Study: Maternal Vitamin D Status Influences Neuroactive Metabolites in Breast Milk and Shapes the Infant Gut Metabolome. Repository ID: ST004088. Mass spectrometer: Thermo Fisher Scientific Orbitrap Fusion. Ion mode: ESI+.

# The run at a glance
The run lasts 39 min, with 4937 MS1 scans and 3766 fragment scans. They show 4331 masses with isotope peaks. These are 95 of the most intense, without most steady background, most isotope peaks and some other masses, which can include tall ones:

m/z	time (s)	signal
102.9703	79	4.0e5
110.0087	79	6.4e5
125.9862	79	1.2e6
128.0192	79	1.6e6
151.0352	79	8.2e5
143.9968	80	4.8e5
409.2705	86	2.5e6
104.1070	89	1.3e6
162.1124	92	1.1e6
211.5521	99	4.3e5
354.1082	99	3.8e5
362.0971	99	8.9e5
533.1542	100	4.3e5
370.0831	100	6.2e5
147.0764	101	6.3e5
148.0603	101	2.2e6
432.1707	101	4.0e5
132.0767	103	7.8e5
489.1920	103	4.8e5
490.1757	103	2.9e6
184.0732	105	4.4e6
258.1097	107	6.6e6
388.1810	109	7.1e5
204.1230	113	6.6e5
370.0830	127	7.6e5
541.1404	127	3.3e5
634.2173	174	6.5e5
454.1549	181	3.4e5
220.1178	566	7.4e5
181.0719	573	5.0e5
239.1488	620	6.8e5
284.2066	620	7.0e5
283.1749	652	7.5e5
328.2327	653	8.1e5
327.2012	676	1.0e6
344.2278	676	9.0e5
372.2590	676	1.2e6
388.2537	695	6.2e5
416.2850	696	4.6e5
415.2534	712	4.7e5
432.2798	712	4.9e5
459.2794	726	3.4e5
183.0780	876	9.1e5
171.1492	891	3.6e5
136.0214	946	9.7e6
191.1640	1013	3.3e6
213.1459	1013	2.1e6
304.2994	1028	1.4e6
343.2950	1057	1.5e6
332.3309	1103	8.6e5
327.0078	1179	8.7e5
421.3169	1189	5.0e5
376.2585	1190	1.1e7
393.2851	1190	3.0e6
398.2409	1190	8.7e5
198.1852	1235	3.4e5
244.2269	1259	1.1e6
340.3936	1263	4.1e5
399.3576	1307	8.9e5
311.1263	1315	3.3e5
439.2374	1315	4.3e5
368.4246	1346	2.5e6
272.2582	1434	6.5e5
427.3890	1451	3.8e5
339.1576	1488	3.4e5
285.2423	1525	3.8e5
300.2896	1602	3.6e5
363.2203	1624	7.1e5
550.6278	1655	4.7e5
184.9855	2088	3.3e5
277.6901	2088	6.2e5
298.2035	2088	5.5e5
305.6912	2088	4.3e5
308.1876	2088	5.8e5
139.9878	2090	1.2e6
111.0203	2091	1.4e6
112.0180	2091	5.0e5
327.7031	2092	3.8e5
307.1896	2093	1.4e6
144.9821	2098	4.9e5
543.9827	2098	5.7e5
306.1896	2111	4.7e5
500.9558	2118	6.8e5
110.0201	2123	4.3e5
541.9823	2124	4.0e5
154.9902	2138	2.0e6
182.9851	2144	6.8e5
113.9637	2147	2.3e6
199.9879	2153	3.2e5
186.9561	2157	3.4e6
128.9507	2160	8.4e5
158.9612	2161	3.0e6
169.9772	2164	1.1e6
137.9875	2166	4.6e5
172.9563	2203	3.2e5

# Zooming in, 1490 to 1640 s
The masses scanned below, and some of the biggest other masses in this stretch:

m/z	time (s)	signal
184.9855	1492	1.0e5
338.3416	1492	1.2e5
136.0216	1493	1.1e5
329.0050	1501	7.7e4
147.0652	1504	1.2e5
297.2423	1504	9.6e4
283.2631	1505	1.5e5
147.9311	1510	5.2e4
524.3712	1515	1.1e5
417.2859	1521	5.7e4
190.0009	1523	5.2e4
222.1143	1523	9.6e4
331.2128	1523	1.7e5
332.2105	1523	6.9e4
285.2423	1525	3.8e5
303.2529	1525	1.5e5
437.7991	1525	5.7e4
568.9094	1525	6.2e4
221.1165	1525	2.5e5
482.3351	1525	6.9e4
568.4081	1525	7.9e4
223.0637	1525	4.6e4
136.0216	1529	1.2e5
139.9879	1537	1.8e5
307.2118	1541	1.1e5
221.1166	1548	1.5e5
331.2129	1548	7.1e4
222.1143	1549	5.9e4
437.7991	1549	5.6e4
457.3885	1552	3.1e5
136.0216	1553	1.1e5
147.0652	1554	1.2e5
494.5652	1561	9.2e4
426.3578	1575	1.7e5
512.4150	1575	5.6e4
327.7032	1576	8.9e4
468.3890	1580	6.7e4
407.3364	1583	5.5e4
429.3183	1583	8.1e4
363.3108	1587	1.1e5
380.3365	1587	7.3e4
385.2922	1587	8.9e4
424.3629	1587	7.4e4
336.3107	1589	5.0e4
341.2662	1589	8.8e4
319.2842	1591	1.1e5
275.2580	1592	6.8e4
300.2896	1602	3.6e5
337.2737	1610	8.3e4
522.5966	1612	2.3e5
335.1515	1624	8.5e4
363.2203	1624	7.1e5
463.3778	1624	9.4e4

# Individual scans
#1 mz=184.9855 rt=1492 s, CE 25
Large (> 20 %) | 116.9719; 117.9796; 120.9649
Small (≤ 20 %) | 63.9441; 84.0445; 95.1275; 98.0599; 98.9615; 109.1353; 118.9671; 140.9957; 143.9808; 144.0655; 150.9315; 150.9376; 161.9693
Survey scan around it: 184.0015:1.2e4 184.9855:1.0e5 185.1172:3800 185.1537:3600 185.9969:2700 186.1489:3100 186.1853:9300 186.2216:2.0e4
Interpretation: Reads as inorganic or metal-containing ion. (p = 0.65)

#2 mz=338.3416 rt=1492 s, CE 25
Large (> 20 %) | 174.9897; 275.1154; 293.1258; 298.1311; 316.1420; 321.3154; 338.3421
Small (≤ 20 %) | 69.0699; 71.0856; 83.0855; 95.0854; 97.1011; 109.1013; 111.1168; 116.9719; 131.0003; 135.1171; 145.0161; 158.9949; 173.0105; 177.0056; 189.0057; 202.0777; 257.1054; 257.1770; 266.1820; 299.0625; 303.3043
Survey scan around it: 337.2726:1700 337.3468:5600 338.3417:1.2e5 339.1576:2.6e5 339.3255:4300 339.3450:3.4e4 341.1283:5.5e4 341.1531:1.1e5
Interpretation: Best ion formula, uncertain: C22H44NO+. Some main peaks are unassigned, so the spectrum may be mixed.

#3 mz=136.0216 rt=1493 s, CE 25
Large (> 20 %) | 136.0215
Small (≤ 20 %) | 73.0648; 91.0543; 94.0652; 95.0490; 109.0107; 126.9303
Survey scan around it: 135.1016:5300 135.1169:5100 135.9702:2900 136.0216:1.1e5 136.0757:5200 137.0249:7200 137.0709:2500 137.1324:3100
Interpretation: Composition C7H6NS+; not identified further.

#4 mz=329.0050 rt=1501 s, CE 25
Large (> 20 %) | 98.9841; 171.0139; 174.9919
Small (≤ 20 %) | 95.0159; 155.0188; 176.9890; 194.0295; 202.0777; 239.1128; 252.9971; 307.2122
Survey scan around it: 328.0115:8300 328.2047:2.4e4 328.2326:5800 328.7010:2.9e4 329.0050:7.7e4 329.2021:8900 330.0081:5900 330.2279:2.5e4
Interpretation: Candidate ion formulas, none certain: C12H10O9P+ 0.71.

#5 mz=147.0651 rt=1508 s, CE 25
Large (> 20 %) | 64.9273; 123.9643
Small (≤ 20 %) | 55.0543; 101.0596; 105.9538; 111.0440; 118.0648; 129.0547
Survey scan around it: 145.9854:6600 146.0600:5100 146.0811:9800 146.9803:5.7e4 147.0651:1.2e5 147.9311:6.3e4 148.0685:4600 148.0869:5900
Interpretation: Composition C6H11O4+; not identified further. Some main peaks are unassigned, so the spectrum may be mixed.

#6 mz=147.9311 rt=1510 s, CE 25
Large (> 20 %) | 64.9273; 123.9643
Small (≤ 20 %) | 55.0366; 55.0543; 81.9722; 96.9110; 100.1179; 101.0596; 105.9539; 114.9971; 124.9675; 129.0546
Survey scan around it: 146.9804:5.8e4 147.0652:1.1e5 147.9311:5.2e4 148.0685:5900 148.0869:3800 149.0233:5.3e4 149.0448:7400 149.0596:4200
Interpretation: Unknown.

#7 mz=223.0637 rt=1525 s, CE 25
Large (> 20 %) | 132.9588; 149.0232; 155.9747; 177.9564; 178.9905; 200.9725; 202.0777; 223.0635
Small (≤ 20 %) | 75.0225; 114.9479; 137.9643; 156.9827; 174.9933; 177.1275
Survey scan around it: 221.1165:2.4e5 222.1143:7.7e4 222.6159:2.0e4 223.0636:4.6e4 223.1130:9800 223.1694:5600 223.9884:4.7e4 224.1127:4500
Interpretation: Reads as inorganic or metal-containing ion. (p = 0.80)

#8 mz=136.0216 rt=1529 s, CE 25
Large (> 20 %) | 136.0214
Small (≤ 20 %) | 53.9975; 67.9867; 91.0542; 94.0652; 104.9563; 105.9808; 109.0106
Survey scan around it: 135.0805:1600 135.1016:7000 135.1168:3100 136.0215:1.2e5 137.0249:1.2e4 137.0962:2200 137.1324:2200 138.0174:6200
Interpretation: Composition C7H6NS+; not identified further. A better scan would help confirm this.

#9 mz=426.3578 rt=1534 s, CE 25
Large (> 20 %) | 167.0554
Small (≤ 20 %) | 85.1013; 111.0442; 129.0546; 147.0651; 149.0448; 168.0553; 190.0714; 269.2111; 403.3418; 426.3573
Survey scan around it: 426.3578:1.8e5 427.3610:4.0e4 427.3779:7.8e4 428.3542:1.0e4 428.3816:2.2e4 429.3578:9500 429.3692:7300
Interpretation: Reads as siloxane background ion. (p = 0.95)

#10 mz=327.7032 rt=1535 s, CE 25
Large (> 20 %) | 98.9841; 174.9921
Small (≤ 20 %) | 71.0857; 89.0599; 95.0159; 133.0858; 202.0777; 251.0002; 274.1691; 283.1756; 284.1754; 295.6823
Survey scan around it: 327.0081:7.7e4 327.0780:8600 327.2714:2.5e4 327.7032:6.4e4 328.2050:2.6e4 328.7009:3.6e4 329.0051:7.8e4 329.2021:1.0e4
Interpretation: Fragments with one fitting formula: 89.0599 C4H9O2+, 71.0857 C5H11+. The spectrum may be mixed.

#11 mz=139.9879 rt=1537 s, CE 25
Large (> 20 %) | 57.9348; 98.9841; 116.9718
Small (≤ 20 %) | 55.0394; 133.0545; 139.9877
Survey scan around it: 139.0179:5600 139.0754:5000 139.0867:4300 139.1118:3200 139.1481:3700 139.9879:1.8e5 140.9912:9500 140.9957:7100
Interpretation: Reads as inorganic or metal-containing ion. (p = 0.80)

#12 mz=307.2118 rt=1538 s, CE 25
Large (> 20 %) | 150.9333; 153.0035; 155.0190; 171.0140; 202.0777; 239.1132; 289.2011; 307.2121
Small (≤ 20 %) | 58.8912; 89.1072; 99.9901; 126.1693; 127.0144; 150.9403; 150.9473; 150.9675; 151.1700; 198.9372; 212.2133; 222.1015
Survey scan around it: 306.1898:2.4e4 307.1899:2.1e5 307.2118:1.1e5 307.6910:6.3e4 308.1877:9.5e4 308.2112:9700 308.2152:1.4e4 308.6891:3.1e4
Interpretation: Fragments with one fitting formula: 89.1072 C4H13N2+. The spectrum may be mixed.

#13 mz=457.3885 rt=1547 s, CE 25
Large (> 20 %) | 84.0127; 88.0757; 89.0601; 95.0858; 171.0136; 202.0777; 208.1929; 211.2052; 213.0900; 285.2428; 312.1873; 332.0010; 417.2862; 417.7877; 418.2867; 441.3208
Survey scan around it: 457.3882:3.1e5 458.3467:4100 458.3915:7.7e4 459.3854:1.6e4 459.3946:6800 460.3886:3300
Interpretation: Fragments with one fitting formula: 95.0858 C7H11+, 89.0601 C4H9O2+, 88.0757 C4H10NO+.

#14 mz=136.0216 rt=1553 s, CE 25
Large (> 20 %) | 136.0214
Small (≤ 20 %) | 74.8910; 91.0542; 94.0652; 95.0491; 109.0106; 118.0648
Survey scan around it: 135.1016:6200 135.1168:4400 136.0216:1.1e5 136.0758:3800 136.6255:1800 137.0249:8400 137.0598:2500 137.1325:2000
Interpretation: Composition C7H6NS+; not identified further.

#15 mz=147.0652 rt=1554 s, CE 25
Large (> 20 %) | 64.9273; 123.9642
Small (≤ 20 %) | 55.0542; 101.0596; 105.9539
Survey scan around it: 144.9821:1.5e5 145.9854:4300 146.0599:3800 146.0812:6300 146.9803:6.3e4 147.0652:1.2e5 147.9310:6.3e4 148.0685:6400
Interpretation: Composition C6H11O4+; not identified further. Some main peaks are unassigned, so the spectrum may be mixed.

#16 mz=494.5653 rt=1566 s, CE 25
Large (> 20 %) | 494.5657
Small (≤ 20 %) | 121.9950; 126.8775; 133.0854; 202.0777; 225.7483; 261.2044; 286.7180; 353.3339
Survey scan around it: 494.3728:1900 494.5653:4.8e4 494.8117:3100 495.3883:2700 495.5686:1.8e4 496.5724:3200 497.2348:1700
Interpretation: Best ion formula, uncertain: C34H72N+.

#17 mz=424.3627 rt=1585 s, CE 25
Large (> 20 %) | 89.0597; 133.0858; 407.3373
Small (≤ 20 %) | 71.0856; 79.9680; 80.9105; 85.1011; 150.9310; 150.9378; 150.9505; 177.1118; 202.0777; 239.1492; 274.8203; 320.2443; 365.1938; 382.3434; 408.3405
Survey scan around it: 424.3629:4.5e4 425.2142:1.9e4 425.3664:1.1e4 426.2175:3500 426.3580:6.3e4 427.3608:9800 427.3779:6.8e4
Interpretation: [M+NH4]+ of C22H46O6; probably Laureth-5, CCCCCCCCCCCCOCCOCCOCCOCCOCCO or a near isomer. (p = 0.72). Likely class: Organooxygen compounds.
Peaks:
  407.3373 = C22H47O6+
  239.1492 = C10H23O6+
  85.1011 = C6H13+
  71.0856 = C5H11+

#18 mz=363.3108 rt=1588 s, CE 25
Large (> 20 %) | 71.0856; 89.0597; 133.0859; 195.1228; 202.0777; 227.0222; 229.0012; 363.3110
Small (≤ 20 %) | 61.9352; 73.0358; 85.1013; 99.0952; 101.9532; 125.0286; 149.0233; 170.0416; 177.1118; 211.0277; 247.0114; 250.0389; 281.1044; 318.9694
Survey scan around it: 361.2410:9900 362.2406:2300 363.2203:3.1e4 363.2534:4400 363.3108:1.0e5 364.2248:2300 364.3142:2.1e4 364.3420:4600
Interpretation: [M+H]+ of C20H42O5; probably 3,6,9,12-Tetraoxatetracosan-1-ol, CCCCCCCCCCCCOCCOCCOCCOCCO or a near isomer. (p = 0.71). Likely class: Organooxygen compounds.
Possible structures for C20H42O5 [M+H]+ (probability):
  3,6,9,12-Tetraoxatetracosan-1-ol, CCCCCCCCCCCCOCCOCCOCCOCCO 0.31
  2-[2-[2-[2-(8-methylundecoxy)ethoxy]ethoxy]ethoxy]ethanol, CCCC(C)CCCCCCCOCCOCCOCCOCCO 0.04
  2-[2-[2-[2-(3-methylundecoxy)ethoxy]ethoxy]ethoxy]ethanol, CCCCCCCCC(C)CCOCCOCCOCCOCCO 0.03
  2-[2-[2-[2-(5-methylundecoxy)ethoxy]ethoxy]ethoxy]ethanol, CCCCCCC(C)CCCCOCCOCCOCCOCCO 0.03
  something else 0.59
Peaks:
  363.3110 = C20H43O5+ precursor
  195.1228 = C8H19O5+
  85.1013 = C6H13+
  71.0856 = C5H11+

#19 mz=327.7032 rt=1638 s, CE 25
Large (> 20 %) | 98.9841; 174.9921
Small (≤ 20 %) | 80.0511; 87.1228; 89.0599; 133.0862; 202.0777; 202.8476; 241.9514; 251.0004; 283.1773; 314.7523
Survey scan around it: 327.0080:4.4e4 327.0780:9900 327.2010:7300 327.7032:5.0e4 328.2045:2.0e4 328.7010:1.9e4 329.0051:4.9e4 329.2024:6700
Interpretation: Fragments with one fitting formula: 89.0599 C4H9O2+. The spectrum may be mixed.

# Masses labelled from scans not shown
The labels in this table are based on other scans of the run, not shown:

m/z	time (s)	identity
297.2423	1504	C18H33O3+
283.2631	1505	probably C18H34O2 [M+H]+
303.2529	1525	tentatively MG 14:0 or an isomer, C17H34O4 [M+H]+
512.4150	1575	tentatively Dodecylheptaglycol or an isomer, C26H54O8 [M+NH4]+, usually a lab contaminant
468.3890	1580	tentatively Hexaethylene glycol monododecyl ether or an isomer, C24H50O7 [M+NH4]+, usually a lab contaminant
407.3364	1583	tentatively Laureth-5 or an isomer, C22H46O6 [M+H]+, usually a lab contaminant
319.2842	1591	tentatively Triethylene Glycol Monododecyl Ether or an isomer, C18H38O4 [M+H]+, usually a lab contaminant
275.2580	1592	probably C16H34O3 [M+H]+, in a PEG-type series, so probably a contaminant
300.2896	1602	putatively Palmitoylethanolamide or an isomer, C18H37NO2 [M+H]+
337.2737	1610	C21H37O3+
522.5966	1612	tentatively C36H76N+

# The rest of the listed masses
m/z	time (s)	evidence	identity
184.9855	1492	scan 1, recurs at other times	probably an inorganic or metal-containing ion (perhaps background, or a peak's tail)
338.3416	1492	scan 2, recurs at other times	tentatively C22H44NO+ (the spectrum may be mixed) (perhaps background, or a peak's tail)
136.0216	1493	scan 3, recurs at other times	probably C7H6NS+ (perhaps background, or a peak's tail)
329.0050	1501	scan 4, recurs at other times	unknown (perhaps background, or a peak's tail)
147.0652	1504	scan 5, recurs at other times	probably C6H11O4+ (the spectrum may be mixed) (perhaps background, or a peak's tail)
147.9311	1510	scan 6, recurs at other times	unknown (perhaps background, or a peak's tail)
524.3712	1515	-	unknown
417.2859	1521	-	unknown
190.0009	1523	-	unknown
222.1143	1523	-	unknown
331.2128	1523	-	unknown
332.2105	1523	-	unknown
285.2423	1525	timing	probably [M+H-H2O]+ of the molecule that gives 303.2529 (tentatively MG 14:0 or an isomer)
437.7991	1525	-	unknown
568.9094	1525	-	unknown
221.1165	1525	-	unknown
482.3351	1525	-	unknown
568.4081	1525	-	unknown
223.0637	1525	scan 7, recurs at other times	probably an inorganic or metal-containing ion (perhaps background, or a peak's tail)
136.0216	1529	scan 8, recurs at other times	probably C7H6NS+ (perhaps background, or a peak's tail)
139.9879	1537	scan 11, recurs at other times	probably an inorganic or metal-containing ion (perhaps background, or a peak's tail)
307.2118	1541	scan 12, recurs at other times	unknown (perhaps background, or a peak's tail)
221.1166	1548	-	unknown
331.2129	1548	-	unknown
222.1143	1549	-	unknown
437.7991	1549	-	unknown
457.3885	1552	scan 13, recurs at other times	unknown (perhaps background, or a peak's tail)
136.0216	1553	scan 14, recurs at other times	probably C7H6NS+ (perhaps background, or a peak's tail)
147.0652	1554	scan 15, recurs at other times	probably C6H11O4+ (the spectrum may be mixed) (perhaps background, or a peak's tail)
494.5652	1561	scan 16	tentatively C34H72N+
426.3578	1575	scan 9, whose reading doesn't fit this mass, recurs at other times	unknown (perhaps background, or a peak's tail)
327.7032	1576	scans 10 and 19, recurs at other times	unknown (perhaps background, or a peak's tail)
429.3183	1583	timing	probably [M+Na]+ of the molecule that gives 407.3364 (tentatively Laureth-5 or an isomer), usually a lab contaminant
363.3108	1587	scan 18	likely 3,6,9,12-Tetraoxatetracosan-1-ol or an isomer, C20H42O5 [M+H]+, usually a lab contaminant
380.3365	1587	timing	probably [M+NH4]+ of the molecule that gives 363.3108 (likely 3,6,9,12-Tetraoxatetracosan-1-ol or an isomer), usually a lab contaminant
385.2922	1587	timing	probably [M+Na]+ of the molecule that gives 363.3108 (likely 3,6,9,12-Tetraoxatetracosan-1-ol or an isomer), usually a lab contaminant
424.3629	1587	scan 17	likely Laureth-5 or an isomer, C22H46O6 [M+NH4]+, usually a lab contaminant
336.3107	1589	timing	probably [M+NH4]+ of the molecule that gives 319.2842 (tentatively Triethylene Glycol Monododecyl Ether or an isomer), usually a lab contaminant
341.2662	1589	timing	probably [M+Na]+ of the molecule that gives 319.2842 (tentatively Triethylene Glycol Monododecyl Ether or an isomer), usually a lab contaminant
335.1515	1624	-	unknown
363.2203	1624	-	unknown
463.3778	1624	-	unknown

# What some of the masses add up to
- At 1525 s, 2 masses probably come from one molecule, tentatively MG 14:0 or an isomer (C17H34O4): 303.2529 [M+H]+ and 285.2423 [M+H-H2O]+.
- At 1583 s, 2 masses probably come from one molecule, tentatively Laureth-5 or an isomer (C22H46O6), usually a lab contaminant: 407.3364 [M+H]+ and 429.3183 [M+Na]+.
- At 1587 s, 3 masses probably come from one molecule, likely 3,6,9,12-Tetraoxatetracosan-1-ol or an isomer (C20H42O5), usually a lab contaminant: 363.3108 [M+H]+, 385.2922 [M+Na]+ and 380.3365 [M+NH4]+.
- At 1591 s, 3 masses probably come from one molecule, tentatively Triethylene Glycol Monododecyl Ether or an isomer (C18H38O4), usually a lab contaminant: 319.2842 [M+H]+, 341.2662 [M+Na]+ and 336.3107 [M+NH4]+.